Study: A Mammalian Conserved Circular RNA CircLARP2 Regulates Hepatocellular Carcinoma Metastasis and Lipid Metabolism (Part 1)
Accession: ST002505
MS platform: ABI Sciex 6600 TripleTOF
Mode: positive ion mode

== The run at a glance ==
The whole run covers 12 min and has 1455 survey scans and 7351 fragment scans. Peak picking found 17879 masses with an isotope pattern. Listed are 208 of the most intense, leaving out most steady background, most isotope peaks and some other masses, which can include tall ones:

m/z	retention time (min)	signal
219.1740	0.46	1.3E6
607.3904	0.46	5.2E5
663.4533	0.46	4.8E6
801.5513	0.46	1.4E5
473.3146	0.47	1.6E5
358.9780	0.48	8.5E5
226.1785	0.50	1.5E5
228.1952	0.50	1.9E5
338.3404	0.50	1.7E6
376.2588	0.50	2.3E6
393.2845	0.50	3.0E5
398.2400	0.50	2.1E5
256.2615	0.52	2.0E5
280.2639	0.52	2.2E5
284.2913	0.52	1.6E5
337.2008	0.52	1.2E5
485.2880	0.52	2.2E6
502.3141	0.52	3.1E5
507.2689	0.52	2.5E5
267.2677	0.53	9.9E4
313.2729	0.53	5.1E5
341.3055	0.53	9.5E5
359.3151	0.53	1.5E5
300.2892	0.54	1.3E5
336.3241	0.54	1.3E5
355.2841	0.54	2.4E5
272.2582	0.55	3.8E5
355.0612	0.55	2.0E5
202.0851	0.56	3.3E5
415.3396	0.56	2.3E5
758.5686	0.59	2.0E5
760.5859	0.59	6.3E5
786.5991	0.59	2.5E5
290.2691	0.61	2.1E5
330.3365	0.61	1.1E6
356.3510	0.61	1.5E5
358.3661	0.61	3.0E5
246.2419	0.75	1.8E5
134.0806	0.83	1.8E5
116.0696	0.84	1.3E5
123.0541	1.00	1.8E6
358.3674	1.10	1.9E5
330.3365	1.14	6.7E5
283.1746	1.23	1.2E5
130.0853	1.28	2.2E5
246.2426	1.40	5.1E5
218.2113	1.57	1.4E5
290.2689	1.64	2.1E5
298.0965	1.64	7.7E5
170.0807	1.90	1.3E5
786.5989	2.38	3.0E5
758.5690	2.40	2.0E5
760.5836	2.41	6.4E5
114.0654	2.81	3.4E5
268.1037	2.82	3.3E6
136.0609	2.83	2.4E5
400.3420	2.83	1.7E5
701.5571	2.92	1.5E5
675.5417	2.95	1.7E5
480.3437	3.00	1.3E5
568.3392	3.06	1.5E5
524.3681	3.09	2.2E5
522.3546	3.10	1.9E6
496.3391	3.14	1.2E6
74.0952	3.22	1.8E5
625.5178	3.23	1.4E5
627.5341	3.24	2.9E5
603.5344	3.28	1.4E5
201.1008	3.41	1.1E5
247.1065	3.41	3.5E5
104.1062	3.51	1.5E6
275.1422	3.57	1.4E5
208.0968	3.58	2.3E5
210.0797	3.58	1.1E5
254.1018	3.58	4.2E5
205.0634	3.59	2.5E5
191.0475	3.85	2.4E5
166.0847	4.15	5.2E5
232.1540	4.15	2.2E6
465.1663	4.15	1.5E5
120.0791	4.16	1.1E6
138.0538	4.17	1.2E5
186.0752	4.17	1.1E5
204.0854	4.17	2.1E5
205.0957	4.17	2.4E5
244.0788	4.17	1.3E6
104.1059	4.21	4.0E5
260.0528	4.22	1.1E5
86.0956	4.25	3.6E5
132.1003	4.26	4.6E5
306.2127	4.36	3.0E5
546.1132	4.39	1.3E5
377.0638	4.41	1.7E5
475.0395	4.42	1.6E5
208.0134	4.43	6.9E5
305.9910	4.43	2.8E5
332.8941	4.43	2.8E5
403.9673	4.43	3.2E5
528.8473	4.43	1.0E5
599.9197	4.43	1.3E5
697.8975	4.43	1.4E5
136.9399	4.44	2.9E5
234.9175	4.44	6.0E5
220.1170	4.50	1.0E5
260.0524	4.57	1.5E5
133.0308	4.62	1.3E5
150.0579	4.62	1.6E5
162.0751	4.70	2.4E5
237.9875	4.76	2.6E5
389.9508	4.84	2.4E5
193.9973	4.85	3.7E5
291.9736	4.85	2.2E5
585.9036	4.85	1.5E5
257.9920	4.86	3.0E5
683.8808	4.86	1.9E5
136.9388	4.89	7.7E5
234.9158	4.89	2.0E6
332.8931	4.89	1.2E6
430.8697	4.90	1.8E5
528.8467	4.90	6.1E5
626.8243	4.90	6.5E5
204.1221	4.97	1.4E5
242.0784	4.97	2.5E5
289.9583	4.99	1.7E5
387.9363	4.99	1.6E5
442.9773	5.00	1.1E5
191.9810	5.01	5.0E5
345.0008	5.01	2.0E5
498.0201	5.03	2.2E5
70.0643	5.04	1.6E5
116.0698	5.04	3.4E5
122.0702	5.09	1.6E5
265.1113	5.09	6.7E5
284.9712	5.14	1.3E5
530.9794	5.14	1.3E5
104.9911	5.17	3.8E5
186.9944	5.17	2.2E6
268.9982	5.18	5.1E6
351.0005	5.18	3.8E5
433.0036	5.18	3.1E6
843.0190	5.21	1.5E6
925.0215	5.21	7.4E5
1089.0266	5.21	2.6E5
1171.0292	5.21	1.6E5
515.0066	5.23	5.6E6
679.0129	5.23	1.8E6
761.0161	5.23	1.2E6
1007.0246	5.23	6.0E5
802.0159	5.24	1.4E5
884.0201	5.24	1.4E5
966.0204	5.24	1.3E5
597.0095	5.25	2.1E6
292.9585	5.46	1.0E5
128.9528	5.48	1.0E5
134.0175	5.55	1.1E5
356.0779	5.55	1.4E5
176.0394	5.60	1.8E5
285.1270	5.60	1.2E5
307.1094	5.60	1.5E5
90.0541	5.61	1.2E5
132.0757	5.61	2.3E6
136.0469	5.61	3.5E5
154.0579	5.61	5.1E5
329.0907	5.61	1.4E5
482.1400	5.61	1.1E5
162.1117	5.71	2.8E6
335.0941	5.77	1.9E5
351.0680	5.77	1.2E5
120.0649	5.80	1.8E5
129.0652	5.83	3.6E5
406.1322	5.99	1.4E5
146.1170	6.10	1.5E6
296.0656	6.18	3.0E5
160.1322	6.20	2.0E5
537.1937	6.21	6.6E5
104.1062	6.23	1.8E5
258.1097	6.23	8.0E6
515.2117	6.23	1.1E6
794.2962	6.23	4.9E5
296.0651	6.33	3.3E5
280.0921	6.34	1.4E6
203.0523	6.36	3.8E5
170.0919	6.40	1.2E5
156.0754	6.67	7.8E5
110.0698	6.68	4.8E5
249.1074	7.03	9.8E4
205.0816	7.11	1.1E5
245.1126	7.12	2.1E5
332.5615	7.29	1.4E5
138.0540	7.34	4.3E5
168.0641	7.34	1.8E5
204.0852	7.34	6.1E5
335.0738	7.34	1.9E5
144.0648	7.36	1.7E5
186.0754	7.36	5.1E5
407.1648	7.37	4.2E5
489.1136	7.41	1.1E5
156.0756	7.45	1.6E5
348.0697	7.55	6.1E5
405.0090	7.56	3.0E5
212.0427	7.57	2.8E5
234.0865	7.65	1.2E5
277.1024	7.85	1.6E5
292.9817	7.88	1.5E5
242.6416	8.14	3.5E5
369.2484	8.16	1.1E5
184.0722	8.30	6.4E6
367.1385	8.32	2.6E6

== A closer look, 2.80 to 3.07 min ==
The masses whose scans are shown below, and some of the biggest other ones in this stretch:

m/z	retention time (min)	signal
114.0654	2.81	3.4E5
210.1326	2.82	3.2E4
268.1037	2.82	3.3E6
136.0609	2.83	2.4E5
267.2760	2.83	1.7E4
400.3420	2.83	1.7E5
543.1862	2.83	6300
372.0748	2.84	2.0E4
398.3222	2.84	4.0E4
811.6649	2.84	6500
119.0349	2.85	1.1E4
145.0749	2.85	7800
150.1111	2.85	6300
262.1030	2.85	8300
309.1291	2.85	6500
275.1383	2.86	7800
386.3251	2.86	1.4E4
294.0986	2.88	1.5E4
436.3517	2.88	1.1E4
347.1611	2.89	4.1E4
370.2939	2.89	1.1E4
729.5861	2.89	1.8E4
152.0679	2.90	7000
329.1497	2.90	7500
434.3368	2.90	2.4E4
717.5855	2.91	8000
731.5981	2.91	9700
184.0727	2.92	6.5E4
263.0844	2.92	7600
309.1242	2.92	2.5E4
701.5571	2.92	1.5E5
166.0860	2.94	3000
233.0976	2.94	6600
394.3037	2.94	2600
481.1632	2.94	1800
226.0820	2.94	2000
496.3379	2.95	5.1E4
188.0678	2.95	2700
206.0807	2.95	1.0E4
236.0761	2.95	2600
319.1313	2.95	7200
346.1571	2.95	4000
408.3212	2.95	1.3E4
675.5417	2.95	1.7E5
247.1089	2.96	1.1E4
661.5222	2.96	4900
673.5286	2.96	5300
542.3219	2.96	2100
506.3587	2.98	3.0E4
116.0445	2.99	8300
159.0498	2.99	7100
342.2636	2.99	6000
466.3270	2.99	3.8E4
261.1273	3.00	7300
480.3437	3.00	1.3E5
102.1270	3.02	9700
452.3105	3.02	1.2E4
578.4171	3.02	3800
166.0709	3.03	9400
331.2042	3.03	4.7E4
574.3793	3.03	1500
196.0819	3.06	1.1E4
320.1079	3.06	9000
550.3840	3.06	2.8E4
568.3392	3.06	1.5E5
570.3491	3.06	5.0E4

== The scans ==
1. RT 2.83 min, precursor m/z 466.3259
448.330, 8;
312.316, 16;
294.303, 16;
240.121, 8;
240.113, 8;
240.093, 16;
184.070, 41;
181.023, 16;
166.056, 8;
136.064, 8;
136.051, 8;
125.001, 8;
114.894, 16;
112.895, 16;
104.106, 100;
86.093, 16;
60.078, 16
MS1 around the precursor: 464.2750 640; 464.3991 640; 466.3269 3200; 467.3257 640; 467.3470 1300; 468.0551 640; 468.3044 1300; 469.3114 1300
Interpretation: Ion formula C23H49NO6P+; adduct and structure open. This scan alone may not settle the call.

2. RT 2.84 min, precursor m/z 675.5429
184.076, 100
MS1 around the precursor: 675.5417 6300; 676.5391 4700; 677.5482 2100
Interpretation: Ion C37H76N2O6P+, likely [M+H]+ of C37H75N2O6P; structure open. Confidence 0.98.
Peak formulas, by exact mass: 184.076: C12H10NO+

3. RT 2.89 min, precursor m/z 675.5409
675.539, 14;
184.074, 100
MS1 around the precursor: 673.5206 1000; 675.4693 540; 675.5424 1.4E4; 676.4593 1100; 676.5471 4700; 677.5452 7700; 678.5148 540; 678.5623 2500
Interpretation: Fragments are those of a sphingomyelin. Mass fits SM 32:1;O2, C37H75N2O6P, as [M+H]+. Sum composition; the individual chains are not resolved.

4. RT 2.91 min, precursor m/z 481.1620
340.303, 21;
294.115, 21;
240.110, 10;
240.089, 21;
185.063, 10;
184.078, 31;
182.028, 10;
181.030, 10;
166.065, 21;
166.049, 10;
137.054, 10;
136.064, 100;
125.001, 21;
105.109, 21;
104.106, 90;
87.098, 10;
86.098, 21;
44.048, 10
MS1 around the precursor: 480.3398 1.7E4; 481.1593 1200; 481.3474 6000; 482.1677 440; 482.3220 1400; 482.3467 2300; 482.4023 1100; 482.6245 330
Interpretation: By mass alone: 104.106 C5H14NO+, 44.048 C2H6N+. The spectrum may be mixed.

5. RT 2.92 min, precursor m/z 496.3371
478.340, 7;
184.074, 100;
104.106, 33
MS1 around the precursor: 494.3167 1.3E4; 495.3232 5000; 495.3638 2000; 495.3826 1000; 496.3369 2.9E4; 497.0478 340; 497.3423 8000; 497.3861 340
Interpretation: Level 3: LPC 16:0 | C24H50NO7P | [M+H]+.
Peak formulas, by exact mass: 104.106: C5H14NO+

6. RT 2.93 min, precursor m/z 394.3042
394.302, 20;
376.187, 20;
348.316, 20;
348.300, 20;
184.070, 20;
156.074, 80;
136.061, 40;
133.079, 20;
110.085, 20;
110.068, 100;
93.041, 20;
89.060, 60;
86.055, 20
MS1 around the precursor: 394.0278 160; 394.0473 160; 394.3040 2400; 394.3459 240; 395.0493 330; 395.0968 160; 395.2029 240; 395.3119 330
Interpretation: Neutral losses: CH2O2 to 348.300. By mass alone: 89.060 C4H9O2+.

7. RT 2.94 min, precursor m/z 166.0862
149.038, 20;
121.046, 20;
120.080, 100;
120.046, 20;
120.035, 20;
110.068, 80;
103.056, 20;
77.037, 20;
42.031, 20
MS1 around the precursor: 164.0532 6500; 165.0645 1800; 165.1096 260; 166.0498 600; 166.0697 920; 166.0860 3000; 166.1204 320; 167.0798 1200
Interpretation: Ion C9H12NO2+, likely [M+H]+ of C9H11NO2; structure open. Some main peaks are unassigned, so the spectrum may be mixed.

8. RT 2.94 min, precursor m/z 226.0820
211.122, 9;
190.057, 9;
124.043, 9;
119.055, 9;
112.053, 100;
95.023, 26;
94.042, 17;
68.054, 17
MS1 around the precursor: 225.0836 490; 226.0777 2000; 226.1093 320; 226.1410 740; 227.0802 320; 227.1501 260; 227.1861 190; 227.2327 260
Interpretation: Ion formula C9H12N3O4+; adduct and structure open. Confidence 1.00.
Ranked candidates for C9H11N3O4 [M+H]+: 0.16 3'-deoxy-3',4'-didehydro-cytidine, Nc1ccn(C2OC(CO)=CC2O)c(=O)n1; 0.15 Ancitabine, N=c1ccn2c(n1)OC1C(O)C(CO)OC12; 0.11 Nc1ccn(C2CC(O)C(C=O)O2)c(=O)n1; 0.58 none of these
Peak formulas, by exact mass: 95.023: C4H3N2O+

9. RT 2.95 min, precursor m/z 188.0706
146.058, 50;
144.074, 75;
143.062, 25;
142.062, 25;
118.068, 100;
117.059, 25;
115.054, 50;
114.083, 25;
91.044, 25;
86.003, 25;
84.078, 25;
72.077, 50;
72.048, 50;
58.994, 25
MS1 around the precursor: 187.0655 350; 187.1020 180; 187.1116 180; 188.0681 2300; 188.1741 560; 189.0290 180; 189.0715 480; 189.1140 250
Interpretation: Appears at about the same time as scan 7, and the two masses fit one molecule, C9H11NO2, as [M+H]+ there and [M+Na]+ here. Without that clue: Best ion formula, uncertain: C11H10NO2+. Some main peaks are unassigned, so the spectrum may be mixed.

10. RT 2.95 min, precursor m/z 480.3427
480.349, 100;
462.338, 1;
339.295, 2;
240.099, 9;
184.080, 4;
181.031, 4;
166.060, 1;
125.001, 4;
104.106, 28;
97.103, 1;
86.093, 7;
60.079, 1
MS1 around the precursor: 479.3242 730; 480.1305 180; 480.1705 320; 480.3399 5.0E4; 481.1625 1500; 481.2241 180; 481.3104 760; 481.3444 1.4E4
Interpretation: Level 3: C24H50NO6P | [M+H]+ | LPC O-16:1 or isomer.
Peak formulas, by exact mass: 480.349: C24H51NO6P+ (precursor); 104.106: C5H14NO+; 60.079: C3H10N+

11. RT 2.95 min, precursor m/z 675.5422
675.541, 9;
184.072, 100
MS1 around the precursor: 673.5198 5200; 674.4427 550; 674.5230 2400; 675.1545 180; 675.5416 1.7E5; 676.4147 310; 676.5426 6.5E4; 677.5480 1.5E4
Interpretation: [M+H]+ of SM 32:1;O2, C37H75N2O6P. Confidence 0.93.
Peak formulas, by exact mass: 675.541: C37H76N2O6P+ (precursor); 184.072: C5H15NO4P+

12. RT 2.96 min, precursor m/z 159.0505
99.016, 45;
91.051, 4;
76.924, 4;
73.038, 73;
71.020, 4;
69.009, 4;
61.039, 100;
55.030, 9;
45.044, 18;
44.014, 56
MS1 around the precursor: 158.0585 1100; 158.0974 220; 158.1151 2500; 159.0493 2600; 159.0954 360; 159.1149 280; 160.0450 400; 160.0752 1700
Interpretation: [M+H]+ of Allantoin (C4H6N4O3); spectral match. NC(=O)NC1NC(=O)NC1=O.
Peak formulas, by exact mass: 73.038: C2H5N2O+; 55.030: C2H3N2+; 44.014: CH2NO+

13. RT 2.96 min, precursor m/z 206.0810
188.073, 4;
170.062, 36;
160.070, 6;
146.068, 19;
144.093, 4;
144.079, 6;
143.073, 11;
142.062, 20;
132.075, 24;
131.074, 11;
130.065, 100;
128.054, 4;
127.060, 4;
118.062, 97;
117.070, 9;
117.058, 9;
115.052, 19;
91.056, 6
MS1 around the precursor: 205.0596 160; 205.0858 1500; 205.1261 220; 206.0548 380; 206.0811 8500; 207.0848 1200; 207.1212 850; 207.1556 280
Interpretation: Likely Indolelactic acid, O=C(O)C(O)Cc1c[nH]c2ccccc12 (C11H11NO3, [M+H]+).

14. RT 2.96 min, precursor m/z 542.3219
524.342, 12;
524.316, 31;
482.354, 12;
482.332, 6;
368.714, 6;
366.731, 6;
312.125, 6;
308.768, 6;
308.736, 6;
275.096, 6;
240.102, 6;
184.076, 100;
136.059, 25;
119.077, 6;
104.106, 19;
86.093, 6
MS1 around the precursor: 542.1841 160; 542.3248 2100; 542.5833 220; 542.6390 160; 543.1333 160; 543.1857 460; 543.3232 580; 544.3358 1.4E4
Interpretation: Ion formula C26H50NNaO7P+; adduct and structure open. This ion alone may not settle the call. Confidence 0.98.
Peak formulas, by exact mass: 240.102: C15H14NO2+; 184.076: C12H10NO+; 136.059: C4H10NO4+; 104.106: C5H14NO+

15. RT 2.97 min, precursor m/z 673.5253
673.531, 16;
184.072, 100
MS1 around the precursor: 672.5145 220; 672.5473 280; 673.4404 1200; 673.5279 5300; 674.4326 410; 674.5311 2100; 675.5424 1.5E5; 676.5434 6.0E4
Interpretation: Fragments are those of a sphingomyelin. Mass fits SM 32:2;O2, C37H73N2O6P, as [M+H]+.
Peak formulas, by exact mass: 673.531: C37H74N2O6P+ (precursor); 184.072: C5H15NO4P+

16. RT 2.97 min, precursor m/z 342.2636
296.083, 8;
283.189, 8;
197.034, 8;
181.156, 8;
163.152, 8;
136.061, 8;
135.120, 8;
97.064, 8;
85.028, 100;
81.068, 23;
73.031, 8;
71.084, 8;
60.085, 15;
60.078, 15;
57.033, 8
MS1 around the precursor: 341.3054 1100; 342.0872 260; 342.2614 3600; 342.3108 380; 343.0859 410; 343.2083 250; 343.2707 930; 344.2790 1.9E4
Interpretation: Ion formula C19H36NO4+; adduct and structure open. Confidence 1.00. Class: Fatty Acyls.
Peak formulas, by exact mass: 283.189: C16H27O4+; 136.061: C4H10NO4+; 97.064: C6H9O+; 85.028: C4H5O2+; 81.068: C6H9+; 71.084: C5H11+; 57.033: C3H5O+

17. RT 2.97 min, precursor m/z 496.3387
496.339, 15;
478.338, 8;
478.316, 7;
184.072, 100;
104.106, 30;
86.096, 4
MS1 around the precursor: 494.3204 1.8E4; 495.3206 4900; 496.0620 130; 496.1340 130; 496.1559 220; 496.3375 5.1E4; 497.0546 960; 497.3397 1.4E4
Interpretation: lysophosphatidylcholine; LPC 16:0; C24H50NO7P; [M+H]+. Branching and the place of the chain on the backbone are not determined.
Peak formulas, by exact mass: 496.339: C24H51NO7P+ (precursor); 184.072: C5H15NO4P+; 104.106: C5H14NO+

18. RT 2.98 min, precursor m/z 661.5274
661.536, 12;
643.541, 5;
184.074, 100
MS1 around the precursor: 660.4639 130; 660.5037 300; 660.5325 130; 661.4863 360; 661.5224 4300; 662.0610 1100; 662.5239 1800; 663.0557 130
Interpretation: Lipid: SM 31:1;O2 (C36H73N2O6P, [M+H]+).

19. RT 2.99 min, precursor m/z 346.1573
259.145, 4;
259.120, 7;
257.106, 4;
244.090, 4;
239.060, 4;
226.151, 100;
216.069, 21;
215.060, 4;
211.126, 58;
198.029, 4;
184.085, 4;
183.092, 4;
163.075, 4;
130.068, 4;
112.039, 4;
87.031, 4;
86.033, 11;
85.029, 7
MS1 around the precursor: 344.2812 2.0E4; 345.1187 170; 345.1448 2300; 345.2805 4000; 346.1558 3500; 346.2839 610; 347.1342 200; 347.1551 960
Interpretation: Tentative formulas, best first: C18H24N3O2S+, score 0.58. If right, neutral C18H23N3O2S, [M+H]+. Under C18H24N3O2S+: peaks explained: 259.120 C18H15N2+, 211.126 C11H19N2S+, 85.029 C4H5O2+.

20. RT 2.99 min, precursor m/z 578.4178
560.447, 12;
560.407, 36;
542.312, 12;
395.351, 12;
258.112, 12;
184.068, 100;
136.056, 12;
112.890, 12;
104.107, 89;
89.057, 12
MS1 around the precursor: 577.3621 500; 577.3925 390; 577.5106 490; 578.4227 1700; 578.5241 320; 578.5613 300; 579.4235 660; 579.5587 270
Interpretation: [M+H]+ of LPC 22:1, C30H60NO7P; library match, given at the level the spectrum supports.
Peak formulas, by exact mass: 560.407: C30H59NO6P+; 395.351: C25H47O3+; 104.107: C5H14NO+

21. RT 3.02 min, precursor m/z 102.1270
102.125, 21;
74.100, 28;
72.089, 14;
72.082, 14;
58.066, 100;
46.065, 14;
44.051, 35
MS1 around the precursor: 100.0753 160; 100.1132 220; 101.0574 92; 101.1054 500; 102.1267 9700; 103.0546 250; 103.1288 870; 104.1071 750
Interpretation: [M+H]+ of C6H15N; best candidate, uncertain: Triethylamine, CCN(CC)CC. Confidence 0.59.
Ranked candidates for C6H15N [M+H]+: 0.59 Triethylamine, CCN(CC)CC; 0.41 none of these
Peak formulas, by exact mass: 72.082: C4H10N+; 58.066: C3H8N+; 46.065: C2H8N+

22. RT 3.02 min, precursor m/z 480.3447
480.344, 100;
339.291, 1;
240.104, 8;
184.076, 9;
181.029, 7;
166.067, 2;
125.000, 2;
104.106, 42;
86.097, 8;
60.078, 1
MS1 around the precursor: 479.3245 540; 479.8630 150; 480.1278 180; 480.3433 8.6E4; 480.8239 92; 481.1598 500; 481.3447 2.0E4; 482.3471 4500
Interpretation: Ion formula C24H51NO6P+; adduct and structure open. Confidence 1.00.
Peak formulas, by exact mass: 480.344: C24H51NO6P+ (precursor); 125.000: C2H6O4P+; 104.106: C5H14NO+; 86.097: C5H12N+

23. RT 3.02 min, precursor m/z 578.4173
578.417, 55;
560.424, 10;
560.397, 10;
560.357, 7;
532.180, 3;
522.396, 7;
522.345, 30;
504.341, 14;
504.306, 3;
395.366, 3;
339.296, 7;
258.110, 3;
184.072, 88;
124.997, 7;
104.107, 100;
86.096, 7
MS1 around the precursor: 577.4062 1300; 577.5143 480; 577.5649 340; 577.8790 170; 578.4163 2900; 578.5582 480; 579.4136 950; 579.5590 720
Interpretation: [M+H]+ of LPC 22:1, C30H60NO7P (rule-based lipid annotation).
Peak formulas, by exact mass: 578.417: C30H61NO7P+ (precursor); 504.341: C26H51NO6P+; 184.072: C5H15NO4P+; 104.107: C5H14NO+; 86.096: C5H12N+

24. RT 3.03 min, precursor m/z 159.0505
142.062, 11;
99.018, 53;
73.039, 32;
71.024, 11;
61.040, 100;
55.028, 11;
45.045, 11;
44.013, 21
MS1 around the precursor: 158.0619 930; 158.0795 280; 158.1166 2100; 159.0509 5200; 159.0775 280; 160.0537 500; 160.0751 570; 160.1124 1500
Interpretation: [M+H]+ of C4H6N4O3; best candidate, uncertain: Allantoin, NC(=O)NC1N=C(O)N=C1O. Confidence 0.54.
Ranked candidates for C4H6N4O3 [M+H]+: 0.54 Allantoin, NC(=O)NC1N=C(O)N=C1O; 0.10 (5-hydroxy-2-oxo-1H-imidazol-3-yl)urea, NC(=O)Nn1cc(O)[nH]c1=O; 0.06 6-amino-5-nitroso-1,3-diazinane-2,4-dione, NC1NC(=O)NC(=O)C1N=O; 0.04 1-carbamoyl-3-(methylidenecarbamoyl)urea, C=NC(=O)NC(=O)NC(N)=O; 0.26 none of these
Peak formulas, by exact mass: 99.018: C3H3N2O2+; 73.039: C2H5N2O+; 71.024: C2H3N2O+; 55.028: C2H3N2+; 44.013: CH2NO+

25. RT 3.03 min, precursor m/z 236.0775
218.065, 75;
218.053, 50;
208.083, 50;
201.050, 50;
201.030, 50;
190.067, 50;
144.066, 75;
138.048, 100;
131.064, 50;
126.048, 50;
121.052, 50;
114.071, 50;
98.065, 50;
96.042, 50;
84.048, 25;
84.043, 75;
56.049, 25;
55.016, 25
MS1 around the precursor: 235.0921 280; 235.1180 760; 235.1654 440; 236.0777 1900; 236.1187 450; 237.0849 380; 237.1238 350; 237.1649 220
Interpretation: Best ion formula, uncertain: C9H10N5O3+. This scan alone may not settle the call. Some main peaks are unassigned, so the spectrum may be mixed.

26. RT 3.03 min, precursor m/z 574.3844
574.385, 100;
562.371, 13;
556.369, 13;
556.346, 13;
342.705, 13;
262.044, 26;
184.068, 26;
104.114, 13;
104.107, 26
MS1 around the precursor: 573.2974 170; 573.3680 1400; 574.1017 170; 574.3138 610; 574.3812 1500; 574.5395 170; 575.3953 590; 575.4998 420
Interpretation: Ion formula C28H58NNaO7P+; adduct and structure open. This ion alone may not settle the call. Confidence 0.98.
Peak formulas, by exact mass: 574.385: C28H58NNaO7P+ (precursor); 556.369: C28H56NNaO6P+; 262.044: C7H14NNaO6P+; 104.107: C5H14NO+

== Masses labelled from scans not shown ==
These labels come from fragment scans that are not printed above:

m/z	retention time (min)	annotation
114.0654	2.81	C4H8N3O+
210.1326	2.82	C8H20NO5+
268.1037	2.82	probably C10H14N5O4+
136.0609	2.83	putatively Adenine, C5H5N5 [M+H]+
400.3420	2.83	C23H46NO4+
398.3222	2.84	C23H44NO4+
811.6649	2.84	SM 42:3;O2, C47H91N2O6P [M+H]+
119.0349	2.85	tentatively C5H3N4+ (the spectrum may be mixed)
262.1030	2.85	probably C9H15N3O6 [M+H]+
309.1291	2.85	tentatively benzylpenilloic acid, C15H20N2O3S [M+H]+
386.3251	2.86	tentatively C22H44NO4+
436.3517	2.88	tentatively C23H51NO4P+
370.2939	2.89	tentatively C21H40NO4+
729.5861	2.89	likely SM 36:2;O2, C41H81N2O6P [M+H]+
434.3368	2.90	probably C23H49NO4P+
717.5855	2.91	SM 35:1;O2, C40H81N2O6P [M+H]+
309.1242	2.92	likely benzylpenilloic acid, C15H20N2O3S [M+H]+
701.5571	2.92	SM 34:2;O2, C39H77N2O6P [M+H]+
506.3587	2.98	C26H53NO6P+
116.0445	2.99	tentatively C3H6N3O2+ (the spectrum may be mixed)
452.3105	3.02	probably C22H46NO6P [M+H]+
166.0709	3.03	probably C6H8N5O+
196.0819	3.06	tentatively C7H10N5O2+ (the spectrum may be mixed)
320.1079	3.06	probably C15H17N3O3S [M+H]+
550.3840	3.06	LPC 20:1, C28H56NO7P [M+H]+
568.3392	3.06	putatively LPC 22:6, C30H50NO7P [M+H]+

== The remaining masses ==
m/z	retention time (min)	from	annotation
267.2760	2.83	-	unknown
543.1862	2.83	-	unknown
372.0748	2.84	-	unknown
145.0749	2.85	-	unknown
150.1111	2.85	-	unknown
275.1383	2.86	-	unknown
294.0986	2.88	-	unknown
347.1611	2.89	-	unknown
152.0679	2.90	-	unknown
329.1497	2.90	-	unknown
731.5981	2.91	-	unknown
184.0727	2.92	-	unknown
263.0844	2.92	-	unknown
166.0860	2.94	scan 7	probably C9H11NO2 [M+H]+ (the spectrum may be mixed)
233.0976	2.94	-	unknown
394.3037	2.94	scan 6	unknown
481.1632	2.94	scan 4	unknown
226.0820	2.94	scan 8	C9H12N3O4+
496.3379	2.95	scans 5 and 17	LPC 16:0, C24H50NO7P [M+H]+
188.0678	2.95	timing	probably [M+Na]+ of the molecule that gives 166.0860 (C9H11NO2)
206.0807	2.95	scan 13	likely Indolelactic acid, C11H11NO3 [M+H]+
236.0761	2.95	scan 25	tentatively C9H10N5O3+ (the spectrum may be mixed)
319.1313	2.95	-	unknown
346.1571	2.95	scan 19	unknown
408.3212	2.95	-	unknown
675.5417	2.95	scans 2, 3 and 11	SM 32:1;O2, C37H75N2O6P [M+H]+
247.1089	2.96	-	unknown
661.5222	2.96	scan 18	SM 31:1;O2, C36H73N2O6P [M+H]+
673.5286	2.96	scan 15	SM 32:2;O2, C37H73N2O6P [M+H]+
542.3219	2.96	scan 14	probably C26H50NNaO7P+
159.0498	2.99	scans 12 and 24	putatively Allantoin, C4H6N4O3 [M+H]+
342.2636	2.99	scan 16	C19H36NO4+
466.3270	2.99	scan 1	probably C23H49NO6P+
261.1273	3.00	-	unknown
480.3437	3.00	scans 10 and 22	tentatively LPC O-16:1 or an isomer, C24H50NO6P [M+H]+
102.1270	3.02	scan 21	tentatively Triethylamine, C6H15N [M+H]+, usually a lab contaminant
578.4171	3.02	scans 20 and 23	putatively LPC 22:1, C30H60NO7P [M+H]+
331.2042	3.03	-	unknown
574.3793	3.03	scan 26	probably C28H58NNaO7P+
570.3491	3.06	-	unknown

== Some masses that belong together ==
- At 2.94 min, 2 masses probably come from one molecule, C9H11NO2: 166.0860 [M+H]+ and 188.0678 [M+Na]+.